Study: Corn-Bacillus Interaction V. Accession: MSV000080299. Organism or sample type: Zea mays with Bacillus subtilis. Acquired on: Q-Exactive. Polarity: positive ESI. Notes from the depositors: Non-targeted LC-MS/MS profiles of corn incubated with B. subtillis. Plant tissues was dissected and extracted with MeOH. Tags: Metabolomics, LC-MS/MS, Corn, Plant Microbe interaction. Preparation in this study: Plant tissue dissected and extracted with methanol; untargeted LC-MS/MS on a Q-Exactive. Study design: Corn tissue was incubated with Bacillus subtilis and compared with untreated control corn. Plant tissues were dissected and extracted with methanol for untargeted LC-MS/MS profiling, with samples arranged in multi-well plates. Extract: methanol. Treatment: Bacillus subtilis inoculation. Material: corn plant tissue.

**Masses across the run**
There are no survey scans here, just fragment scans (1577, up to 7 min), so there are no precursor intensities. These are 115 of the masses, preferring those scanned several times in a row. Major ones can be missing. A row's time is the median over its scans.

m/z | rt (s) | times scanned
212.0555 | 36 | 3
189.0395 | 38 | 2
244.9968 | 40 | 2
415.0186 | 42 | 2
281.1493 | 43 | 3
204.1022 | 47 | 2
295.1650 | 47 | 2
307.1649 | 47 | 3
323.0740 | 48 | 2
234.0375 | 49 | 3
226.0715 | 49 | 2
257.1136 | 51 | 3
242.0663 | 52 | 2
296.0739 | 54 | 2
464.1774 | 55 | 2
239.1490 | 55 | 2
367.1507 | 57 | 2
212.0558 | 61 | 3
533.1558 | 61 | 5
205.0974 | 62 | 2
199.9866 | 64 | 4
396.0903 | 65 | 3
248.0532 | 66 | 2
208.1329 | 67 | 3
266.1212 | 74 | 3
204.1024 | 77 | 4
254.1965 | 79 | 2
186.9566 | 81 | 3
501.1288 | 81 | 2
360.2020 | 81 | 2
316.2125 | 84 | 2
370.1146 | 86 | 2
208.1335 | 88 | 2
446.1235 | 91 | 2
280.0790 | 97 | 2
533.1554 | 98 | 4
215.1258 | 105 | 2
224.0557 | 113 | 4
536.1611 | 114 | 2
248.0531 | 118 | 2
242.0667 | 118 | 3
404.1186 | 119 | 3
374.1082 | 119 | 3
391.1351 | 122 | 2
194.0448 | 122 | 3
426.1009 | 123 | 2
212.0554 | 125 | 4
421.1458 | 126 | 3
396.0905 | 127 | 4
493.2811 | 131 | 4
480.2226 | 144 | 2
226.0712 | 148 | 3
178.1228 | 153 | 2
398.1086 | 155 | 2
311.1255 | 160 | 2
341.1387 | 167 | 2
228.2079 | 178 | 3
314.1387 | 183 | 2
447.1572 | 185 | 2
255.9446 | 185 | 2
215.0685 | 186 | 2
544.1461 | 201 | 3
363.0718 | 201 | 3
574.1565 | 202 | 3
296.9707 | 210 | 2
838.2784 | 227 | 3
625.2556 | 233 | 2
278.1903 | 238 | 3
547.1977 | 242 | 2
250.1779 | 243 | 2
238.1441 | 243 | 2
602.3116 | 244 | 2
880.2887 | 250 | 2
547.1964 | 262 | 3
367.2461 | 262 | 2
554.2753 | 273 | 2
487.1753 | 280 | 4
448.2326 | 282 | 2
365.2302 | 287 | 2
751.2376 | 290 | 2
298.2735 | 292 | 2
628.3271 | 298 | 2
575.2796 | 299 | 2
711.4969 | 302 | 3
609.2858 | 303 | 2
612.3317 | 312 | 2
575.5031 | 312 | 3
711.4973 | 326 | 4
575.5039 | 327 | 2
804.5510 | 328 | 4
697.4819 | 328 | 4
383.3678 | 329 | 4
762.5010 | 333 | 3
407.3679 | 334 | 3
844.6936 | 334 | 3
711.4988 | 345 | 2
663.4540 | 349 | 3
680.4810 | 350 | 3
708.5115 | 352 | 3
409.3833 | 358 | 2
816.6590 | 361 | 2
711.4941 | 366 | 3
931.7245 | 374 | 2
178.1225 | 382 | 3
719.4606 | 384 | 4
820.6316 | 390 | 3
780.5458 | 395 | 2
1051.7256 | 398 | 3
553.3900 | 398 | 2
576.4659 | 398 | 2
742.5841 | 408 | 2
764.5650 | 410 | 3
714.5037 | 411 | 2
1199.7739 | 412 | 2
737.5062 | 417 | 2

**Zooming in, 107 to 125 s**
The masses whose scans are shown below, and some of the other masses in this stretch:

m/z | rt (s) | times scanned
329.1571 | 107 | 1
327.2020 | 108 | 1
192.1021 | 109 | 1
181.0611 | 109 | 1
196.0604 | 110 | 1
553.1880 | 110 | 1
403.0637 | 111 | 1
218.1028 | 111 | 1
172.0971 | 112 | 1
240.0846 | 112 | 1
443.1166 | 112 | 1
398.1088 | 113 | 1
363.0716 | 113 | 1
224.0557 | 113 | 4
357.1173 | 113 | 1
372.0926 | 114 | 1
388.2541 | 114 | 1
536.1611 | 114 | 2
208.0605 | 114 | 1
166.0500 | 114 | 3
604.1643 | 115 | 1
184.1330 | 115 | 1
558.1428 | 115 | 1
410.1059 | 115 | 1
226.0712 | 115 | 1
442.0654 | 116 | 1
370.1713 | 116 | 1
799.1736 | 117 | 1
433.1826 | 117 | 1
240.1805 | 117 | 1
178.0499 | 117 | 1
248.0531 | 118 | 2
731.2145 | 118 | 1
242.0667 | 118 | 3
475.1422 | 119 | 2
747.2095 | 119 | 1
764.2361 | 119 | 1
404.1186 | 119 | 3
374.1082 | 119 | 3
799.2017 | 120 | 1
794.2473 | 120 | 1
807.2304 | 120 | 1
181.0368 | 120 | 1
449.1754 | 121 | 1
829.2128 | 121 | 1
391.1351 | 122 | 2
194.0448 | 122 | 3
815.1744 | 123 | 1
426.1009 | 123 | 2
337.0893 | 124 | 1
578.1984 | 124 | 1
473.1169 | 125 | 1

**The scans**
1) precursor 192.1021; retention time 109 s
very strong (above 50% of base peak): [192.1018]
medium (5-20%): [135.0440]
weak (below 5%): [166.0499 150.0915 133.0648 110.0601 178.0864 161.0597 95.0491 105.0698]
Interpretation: Ion formula C11H14NO2+; adduct and structure open. Confidence 0.95.
Peaks:
- 95.0491 C6H7O+ loss of C5H7NO
- 105.0698 C8H9+ loss of C3H5NO2
- 110.0601 C6H8NO+ loss of C5H6O
- 133.0648 C9H9O+ loss of C2H5NO
- 135.0440 C8H7O2+ loss of C3H7N
- 150.0915 C9H12NO+ loss of C2H2O
- 161.0597 C10H9O2+ loss of CH5N
- 178.0864 C10H12NO2+ loss of CH2
- 192.1018 C11H14NO2+ (precursor)

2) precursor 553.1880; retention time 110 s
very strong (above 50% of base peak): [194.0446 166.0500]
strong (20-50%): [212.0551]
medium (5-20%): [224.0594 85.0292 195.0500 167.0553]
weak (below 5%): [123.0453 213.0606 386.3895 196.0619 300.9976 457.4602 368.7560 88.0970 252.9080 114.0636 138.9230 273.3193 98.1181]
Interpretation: [M+NH4]+ of C21H29NO15; a weak lead is DIBOA dihexose, COc1ccc2c(c1)OC(OC1OC(CO)C(O)C(OC3OC(CO)C(O)C(O)C3O)C1O)C(=O)N2O or something close to it. Confidence 0.53. Likely class: Benzoxazines.
Ranked candidates for C21H29NO15 [M+NH4]+:
- DIBOA dihexose, COc1ccc2c(c1)OC(OC1OC(CO)C(O)C(OC3OC(CO)C(O)C(O)C3O)C1O)C(=O)N2O (26%)
- COc1ccc2c(c1)OC(OC1OC(CO)C(O)C(O)C1O)C(=O)N2OC1OC(CO)C(O)C(O)C1O (13%)
- COc1ccc2c(c1)OC(OC1OC(COC3OC(CO)C(O)C(O)C3O)C(O)C(O)C1O)C(=O)N2O (in silico) (5%)
- COc1ccc2c(c1)OC(OC1OC(CO)C(OC3OC(CO)C(O)C(O)C3O)C(O)C1O)C(=O)N2O (in silico) (3%)
- DIMBOA + O-Hex-Hex, COc1ccc2c(c1)OC(OC1OC(CO)C(O)C(O)C1OC1OC(CO)C(O)C(O)C1O)C(=O)N2O (in silico) (3%)
- other (50%)
Peaks:
- 85.0292 C4H5O2+
- 166.0500 C8H8NO3+
- 194.0446 C9H8NO4+
- 212.0551 C9H10NO5+

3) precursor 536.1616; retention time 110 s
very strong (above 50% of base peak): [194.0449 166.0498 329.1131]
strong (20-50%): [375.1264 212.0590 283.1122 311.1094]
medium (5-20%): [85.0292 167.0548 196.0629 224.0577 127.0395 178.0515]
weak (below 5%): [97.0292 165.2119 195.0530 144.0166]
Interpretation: Elutes with scan 2, and the two masses fit one molecule, C21H29NO15, as [M+NH4]+ there and [M+H]+ here. So this ion is probably C21H30NO15+.
Ranked candidates for C21H29NO15 [M+H]+:
- DIBOA dihexose, COc1ccc2c(c1)OC(OC1OC(CO)C(O)C(OC3OC(CO)C(O)C(O)C3O)C1O)C(=O)N2O (13%)
- other (87%)
Peaks:
- 85.0292 C4H5O2+
- 97.0292 C5H5O2+
- 127.0395 C6H7O3+
- 166.0498 C8H8NO3+
- 194.0449 C9H8NO4+

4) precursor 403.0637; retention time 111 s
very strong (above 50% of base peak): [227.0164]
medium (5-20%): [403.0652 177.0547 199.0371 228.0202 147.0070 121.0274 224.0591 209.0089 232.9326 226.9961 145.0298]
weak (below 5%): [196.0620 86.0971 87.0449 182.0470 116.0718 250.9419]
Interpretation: Likely formula C17H16O10 ([M+Na]+, ion C17H16NaO10+). Confidence 0.97.
Peaks:
- 177.0547 C10H9O3+
- 199.0371 C10H8NaO3+
- 209.0089 C9H5O6+
- 227.0164 C7H8NaO7+
- 403.0652 C17H16NaO10+ (precursor)

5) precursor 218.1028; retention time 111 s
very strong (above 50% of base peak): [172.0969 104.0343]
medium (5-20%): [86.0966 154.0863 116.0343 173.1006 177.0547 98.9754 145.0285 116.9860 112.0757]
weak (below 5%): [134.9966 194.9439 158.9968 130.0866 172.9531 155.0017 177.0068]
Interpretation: Likely formula C9H15NO5 ([M+H]+, ion C9H16NO5+). Confidence 1.00. Likely class: Carboxylic acids and derivatives.
Peaks:
- 86.0966 C5H12N+
- 104.0343 C3H6NO3+
- 112.0757 C6H10NO+
- 116.0343 C4H6NO3+
- 154.0863 C8H12NO2+ loss of CH2O2 + H2O
- 172.0969 C8H14NO3+ loss of CH2O2

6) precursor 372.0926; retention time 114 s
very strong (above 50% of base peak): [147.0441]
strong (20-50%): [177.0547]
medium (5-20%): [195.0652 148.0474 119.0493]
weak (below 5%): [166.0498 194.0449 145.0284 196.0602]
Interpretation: Best ion formula, uncertain: C15H18NO10+. Confidence 0.52.
Peaks:
- 119.0493 C8H7O+
- 147.0441 C9H7O2+
- 177.0547 C10H9O3+
- 195.0652 C10H11O4+

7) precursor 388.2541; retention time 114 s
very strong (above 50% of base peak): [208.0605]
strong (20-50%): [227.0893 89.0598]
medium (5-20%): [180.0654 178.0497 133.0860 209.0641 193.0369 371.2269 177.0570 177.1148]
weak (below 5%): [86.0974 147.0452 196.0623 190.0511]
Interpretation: Ion formula C16H38NO9+; adduct and structure open.

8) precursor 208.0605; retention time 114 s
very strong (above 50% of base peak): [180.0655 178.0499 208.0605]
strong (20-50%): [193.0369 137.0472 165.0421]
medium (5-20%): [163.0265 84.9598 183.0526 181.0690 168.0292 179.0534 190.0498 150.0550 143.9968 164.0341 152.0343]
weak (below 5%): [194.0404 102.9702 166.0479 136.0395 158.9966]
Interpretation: Ion formula C10H10NO4+; adduct and structure open. Confidence 1.00.
Peaks:
- 137.0472 C7H7NO2+•
- 150.0550 C8H8NO2+ loss of C2H2O2
- 152.0343 C7H6NO3+ loss of C3H4O
- 163.0265 C8H5NO3+•
- 164.0341 C8H6NO3+ loss of C2H4O
- 165.0421 C8H7NO3+•
- 168.0292 C7H6NO4+ loss of C3H4
- 178.0499 C9H8NO3+ loss of CH2O
- 180.0655 C9H10NO3+ loss of CO
- 183.0526 C8H9NO4+•
- 190.0498 C10H8NO3+ loss of H2O
- 193.0369 C9H7NO4+•
- 208.0605 C10H10NO4+ (precursor)

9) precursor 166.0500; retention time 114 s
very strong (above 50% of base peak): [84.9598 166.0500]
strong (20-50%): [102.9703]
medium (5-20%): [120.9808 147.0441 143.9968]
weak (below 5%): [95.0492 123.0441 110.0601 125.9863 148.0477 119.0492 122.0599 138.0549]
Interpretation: Ion formula C8H8NO3+; adduct and structure open. Possibly formed in the source. Some main peaks are unassigned, so the spectrum may be mixed.

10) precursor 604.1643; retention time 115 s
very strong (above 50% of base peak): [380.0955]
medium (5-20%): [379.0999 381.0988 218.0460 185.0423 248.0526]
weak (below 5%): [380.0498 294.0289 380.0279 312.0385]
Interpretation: Likely formula C26H31NO14 ([M+Na]+, ion C26H31NNaO14+). Confidence 0.72.
Peaks:
- 185.0423 C6H10NaO5+
- 248.0526 C10H11NNaO5+
- 379.0999 C16H20NaO9+
- 380.0955 C15H19NNaO9+

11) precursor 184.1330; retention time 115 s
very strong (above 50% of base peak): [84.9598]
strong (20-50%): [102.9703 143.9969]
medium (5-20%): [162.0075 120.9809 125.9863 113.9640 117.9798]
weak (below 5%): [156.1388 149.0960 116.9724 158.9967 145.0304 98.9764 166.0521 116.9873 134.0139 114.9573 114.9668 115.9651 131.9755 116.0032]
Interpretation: Ion formula C10H18NO2+; adduct and structure open. This ion alone may not settle the call. Some main peaks are unassigned, so the spectrum may be mixed.

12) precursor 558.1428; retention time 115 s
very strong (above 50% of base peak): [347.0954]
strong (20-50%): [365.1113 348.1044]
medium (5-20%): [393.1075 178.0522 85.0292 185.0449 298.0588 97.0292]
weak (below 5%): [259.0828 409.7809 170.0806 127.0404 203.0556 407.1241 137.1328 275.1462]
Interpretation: Likely formula C21H29NO15 ([M+Na]+, ion C21H29NNaO15+). Confidence 0.92.
Ranked candidates for C21H29NO15 [M+Na]+:
- COc1ccc2c(c1)OC(OC1OC(COC3OC(CO)C(O)C(O)C3O)C(O)C(O)C1O)C(=O)N2O (in silico) (7%)
- COc1ccc2c(c1)OC(OC1OC(CO)C(OC3OC(CO)C(O)C(O)C3O)C(O)C1O)C(=O)N2O (in silico) (5%)
- other (88%)
Peaks:
- 85.0292 C4H5O2+
- 97.0292 C5H5O2+
- 170.0806 C8H12NO3+
- 185.0449 C8H9O5+
- 347.0954 C12H20NaO10+
- 348.1044 C15H19NNaO7+
- 365.1113 C17H19NO8+•

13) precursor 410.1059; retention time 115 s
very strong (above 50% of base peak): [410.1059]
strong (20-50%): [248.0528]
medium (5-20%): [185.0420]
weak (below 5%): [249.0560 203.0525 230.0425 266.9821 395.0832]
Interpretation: [M+Na]+ of C16H21NO10; a weak lead is COc1ccc2c(c1OC)OC(OC1OC(CO)C(O)C(O)C1O)C(=O)N2 or something close to it. Confidence 0.51.
Ranked candidates for C16H21NO10 [M+Na]+:
- COc1ccc2c(c1OC)OC(OC1OC(CO)C(O)C(O)C1O)C(=O)N2 (42%)
- CON1C(=O)C(OC2OC(CO)C(O)C(O)C2O)Oc2cc(CO)ccc21 (3%)
- other (55%)
Peaks:
- 185.0420 C6H10NaO5+
- 203.0525 C6H12NaO6+
- 230.0425 C10H9NNaO4+
- 248.0528 C10H11NNaO5+
- 410.1059 C16H21NNaO10+ (precursor)

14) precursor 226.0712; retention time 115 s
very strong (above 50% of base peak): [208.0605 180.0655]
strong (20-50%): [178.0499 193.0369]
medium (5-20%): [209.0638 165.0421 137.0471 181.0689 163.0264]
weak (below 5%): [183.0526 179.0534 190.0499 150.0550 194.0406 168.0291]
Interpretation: Likely formula C10H11NO5 ([M+H]+, ion C10H12NO5+). Confidence 0.98.
Ranked candidates for C10H11NO5 [M+H]+:
- HM2BOA, COc1ccc2c(c1OC)OC(O)C(=O)N2 (19%)
- 7-amino-3-hydroxy-4,6-dimethoxy-3H-2-benzofuran-1-one, COc1cc(OC)c2c(c1N)C(=O)OC2O (3%)
- other (78%)
Peaks:
- 178.0499 C9H8NO3+ loss of CH4O2
- 180.0655 C9H10NO3+ loss of CH2O2
- 190.0499 C10H8NO3+ loss of 2 H2O
- 193.0369 C9H7NO4+•
- 208.0605 C10H10NO4+ loss of H2O

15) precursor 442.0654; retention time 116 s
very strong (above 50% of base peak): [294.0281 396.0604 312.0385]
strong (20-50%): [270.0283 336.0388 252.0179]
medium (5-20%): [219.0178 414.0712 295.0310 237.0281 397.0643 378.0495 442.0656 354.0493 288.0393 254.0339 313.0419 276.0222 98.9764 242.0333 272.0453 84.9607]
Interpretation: Mass differences fit CO to 414.0712, CH2O2 to 396.0604, CH2O2 + H2O to 378.0495.

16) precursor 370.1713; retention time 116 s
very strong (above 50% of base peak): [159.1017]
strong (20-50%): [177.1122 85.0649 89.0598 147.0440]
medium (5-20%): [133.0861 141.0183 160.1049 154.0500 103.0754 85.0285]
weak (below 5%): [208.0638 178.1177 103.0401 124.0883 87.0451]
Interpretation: Likely formula C14H24O10 ([M+NH4]+, ion C14H28NO10+). Confidence 0.94.
Peaks:
- 85.0285 C4H5O2+
- 85.0649 C5H9O+
- 89.0598 C4H9O2+
- 103.0754 C5H11O2+
- 133.0861 C6H13O3+
- 141.0183 C6H5O4+
- 147.0440 C9H7O2+
- 154.0500 C7H8NO3+
- 159.1017 C8H15O3+
- 177.1122 C8H17O4+

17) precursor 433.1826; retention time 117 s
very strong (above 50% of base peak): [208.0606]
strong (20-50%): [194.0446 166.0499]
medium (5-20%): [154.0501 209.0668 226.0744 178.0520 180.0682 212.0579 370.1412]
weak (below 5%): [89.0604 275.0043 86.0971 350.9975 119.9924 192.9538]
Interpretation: Tentative formulas, best first: C18H29N2O10+, score 0.18. Small ions: 154.0501 C7H8NO3+.

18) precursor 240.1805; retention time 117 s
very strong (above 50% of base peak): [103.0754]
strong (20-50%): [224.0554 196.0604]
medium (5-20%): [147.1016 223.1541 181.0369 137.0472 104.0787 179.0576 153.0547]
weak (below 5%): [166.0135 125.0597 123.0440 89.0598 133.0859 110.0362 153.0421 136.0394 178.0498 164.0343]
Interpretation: Tetraglyme, COCCOCCOCCOCCOC; C10H22O5, [M+NH4]+. No standard was run. Confidence 0.98. Likely class: Organooxygen compounds.
Ranked candidates for C10H22O5 [M+NH4]+:
- Tetraglyme, COCCOCCOCCOCCOC (98%)
- other (2%)
Peaks:
- 103.0754 C5H11O2+ (*CCOCCOC)
- 147.1016 C7H15O3+ (*CCOCCOCCOC)
- 223.1541 C10H23O5+ loss of NH3

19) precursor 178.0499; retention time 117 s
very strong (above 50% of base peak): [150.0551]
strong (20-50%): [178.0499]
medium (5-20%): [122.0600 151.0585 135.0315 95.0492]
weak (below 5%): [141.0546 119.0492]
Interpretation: Ion formula C9H8NO3+; adduct and structure open. Confidence 1.00.
Peaks:
- 95.0492 C6H7O+ loss of C3HNO2
- 122.0600 C7H8NO+ loss of C2O2
- 150.0551 C8H8NO2+ loss of CO
- 178.0499 C9H8NO3+ (precursor)

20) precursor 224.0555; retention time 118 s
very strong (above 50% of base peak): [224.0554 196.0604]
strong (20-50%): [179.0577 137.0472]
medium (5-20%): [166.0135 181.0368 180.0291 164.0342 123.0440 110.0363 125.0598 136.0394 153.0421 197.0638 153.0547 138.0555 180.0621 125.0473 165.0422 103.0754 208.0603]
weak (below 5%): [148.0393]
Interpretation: Ion formula C10H10NO5+; adduct and structure open. Possibly formed in the source. Confidence 1.00.
Peaks:
- 110.0363 C6H6O2+•
- 123.0440 C7H7O2+
- 125.0598 C7H9O2+ loss of C3HNO3
- 136.0394 C7H6NO2+ loss of C3H4O3
- 137.0472 C7H7NO2+•
- 138.0555 C7H8NO2+ loss of C3H2O3
- 148.0393 C8H6NO2+ loss of C2H4O3
- 153.0421 C7H7NO3+•
- 153.0547 C8H9O3+ loss of C2HNO2
- 164.0342 C8H6NO3+ loss of C2H4O2
- 166.0135 C7H4NO4+ loss of C3H6O
- 179.0577 C9H9NO3+•
- 180.0291 C8H6NO4+ loss of C2H4O
- 181.0368 C8H7NO4+•
- 196.0604 C9H10NO4+ loss of CO
- 224.0554 C10H10NO5+ (precursor)

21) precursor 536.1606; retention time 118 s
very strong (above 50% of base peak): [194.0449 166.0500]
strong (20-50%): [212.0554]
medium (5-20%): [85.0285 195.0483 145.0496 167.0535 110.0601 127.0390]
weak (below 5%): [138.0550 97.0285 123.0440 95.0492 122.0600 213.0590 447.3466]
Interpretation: Appears at about the same time as scan 2, and together they fit one molecule, C21H29NO15, as [M+NH4]+ there and [M+H]+ here. So this ion is probably C21H30NO15+.
Peaks:
- 85.0285 C4H5O2+
- 110.0601 C6H8NO+
- 127.0390 C6H7O3+
- 138.0550 C7H8NO2+
- 145.0496 C6H9O4+
- 166.0500 C8H8NO3+
- 194.0449 C9H8NO4+
- 212.0554 C9H10NO5+

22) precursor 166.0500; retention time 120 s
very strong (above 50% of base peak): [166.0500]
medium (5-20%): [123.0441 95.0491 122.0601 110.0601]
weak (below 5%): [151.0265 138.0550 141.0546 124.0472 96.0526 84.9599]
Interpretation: C8H7NO3, [M+H]+: Coixol or an isomer (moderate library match). O=c1[nH]c2ccc(OC)cc2o1. Class: Benzoxazoles.
Peaks:
- 95.0491 C6H7O+ loss of C2HNO2
- 110.0601 C6H8NO+ loss of C2O2
- 122.0601 C7H8NO+ loss of CO2
- 123.0441 C7H7O2+ loss of HNCO
- 138.0550 C7H8NO2+ loss of CO
- 151.0265 C7H5NO3+•
- 166.0500 C8H8NO3+ (precursor)

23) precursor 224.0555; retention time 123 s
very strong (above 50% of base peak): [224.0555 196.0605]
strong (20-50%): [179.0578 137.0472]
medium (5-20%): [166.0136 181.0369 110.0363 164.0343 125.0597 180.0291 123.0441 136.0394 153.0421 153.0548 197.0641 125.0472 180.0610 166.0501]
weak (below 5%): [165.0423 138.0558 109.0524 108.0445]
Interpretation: Ion formula C10H10NO5+; adduct and structure open. Possibly formed in the source. Confidence 1.00.
Peaks:
- 108.0445 C6H6NO+
- 110.0363 C6H6O2+•
- 123.0441 C7H7O2+
- 125.0597 C7H9O2+ loss of C3HNO3
- 136.0394 C7H6NO2+ loss of C3H4O3
- 137.0472 C7H7NO2+•
- 138.0558 C7H8NO2+ loss of C3H2O3
- 153.0421 C7H7NO3+•
- 153.0548 C8H9O3+ loss of C2HNO2
- 164.0343 C8H6NO3+ loss of C2H4O2
- 166.0136 C7H4NO4+ loss of C3H6O
- 166.0501 C8H8NO3+ loss of C2H2O2
- 179.0578 C9H9NO3+•
- 180.0291 C8H6NO4+ loss of C2H4O
- 181.0369 C8H7NO4+•
- 196.0605 C9H10NO4+ loss of CO
- 224.0555 C10H10NO5+ (precursor)

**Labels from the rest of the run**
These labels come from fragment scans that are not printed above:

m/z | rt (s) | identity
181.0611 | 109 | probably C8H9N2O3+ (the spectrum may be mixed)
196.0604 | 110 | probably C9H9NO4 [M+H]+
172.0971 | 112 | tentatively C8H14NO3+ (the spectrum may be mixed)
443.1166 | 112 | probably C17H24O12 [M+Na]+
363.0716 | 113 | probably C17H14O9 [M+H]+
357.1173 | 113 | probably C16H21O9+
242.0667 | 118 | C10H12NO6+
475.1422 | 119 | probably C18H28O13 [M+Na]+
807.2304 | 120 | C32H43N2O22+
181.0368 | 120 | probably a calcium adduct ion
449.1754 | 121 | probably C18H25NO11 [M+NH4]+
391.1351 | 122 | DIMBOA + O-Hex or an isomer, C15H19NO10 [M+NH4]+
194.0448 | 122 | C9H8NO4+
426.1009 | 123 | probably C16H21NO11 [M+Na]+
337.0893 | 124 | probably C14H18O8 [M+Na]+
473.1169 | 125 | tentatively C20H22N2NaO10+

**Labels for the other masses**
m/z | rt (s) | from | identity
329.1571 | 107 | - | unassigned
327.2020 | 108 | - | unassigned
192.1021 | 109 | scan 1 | C11H14NO2+
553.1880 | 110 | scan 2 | tentatively DIBOA dihexose or an isomer, C21H29NO15 [M+NH4]+
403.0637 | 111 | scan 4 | probably C17H16O10 [M+Na]+
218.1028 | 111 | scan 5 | probably C9H15NO5 [M+H]+
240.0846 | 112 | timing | probably [M+Na]+ of the molecule that gives 218.1028 (C9H15NO5)
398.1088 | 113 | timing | probably [M+NH4]+ of the molecule that gives 403.0637 (C17H16O10)
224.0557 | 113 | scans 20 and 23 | C10H10NO5+
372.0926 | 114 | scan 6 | tentatively C15H18NO10+
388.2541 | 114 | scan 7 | probably C16H38NO9+
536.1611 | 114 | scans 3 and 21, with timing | probably [M+H]+ of the molecule that gives 553.1880 (tentatively DIBOA dihexose or an isomer)
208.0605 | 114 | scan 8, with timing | probably [M+H-H2O]+ of the molecule that gives 226.0712 (C10H11NO5)
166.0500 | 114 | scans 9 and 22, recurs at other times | tentatively Coixol or an isomer, C8H7NO3 [M+H]+ (perhaps background, or a peak's tail)
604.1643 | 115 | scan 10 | probably C26H31NO14 [M+Na]+
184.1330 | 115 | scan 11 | probably C10H18NO2+ (the spectrum may be mixed)
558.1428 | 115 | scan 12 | probably C21H29NO15 [M+Na]+
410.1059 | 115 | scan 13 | tentatively COc1ccc2c(c1OC)OC(OC1OC(CO)C(O)C(O)C1O)C(=O)N2 or an isomer, C16H21NO10 [M+Na]+
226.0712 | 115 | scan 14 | probably C10H11NO5 [M+H]+
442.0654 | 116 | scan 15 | unassigned
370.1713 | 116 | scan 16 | probably C14H24O10 [M+NH4]+
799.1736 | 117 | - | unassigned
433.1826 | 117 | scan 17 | unassigned
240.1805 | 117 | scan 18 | Tetraglyme, C10H22O5 [M+NH4]+, usually a lab contaminant
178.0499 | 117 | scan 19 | C9H8NO3+
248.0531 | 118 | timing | probably [M+Na]+ of the molecule that gives 226.0712 (C10H11NO5)
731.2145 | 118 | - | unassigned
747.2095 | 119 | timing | probably [2M+H]+ of the molecule that gives 391.1351 (DIMBOA + O-Hex or an isomer)
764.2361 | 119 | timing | probably [2M+NH4]+ of the molecule that gives 391.1351 (DIMBOA + O-Hex or an isomer)
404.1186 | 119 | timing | probably [M+H]+ of the molecule that gives 426.1009 (C16H21NO11)
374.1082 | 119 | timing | probably [M+H]+ of the molecule that gives 391.1351 (DIMBOA + O-Hex or an isomer)
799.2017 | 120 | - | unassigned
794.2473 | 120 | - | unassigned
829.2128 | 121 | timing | probably [2M+Na]+ of the molecule that gives 426.1009 (C16H21NO11)
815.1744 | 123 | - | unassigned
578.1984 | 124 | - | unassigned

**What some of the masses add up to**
- At 110 s, 2 masses probably come from one molecule, tentatively DIBOA dihexose or an isomer (C21H29NO15): 553.1880 [M+NH4]+ and 536.1611 [M+H]+.
- At 111 s, 2 masses probably come from one molecule, C17H16O10: 403.0637 [M+Na]+ and 398.1088 [M+NH4]+.
- At 111 s, 2 masses probably come from one molecule, C9H15NO5: 218.1028 [M+H]+ and 240.0846 [M+Na]+.
- At 115 s, 3 masses probably come from one molecule, C10H11NO5: 226.0712 [M+H]+, 248.0531 [M+Na]+ and 208.0605 [M+H-H2O]+.
- At 122 s, 4 masses probably come from one molecule, DIMBOA + O-Hex or an isomer (C15H19NO10): 391.1351 [M+NH4]+, 374.1082 [M+H]+, 747.2095 [2M+H]+ and 764.2361 [2M+NH4]+.
- At 123 s, 3 masses probably come from one molecule, C16H21NO11: 426.1009 [M+Na]+, 404.1186 [M+H]+ and 829.2128 [2M+Na]+.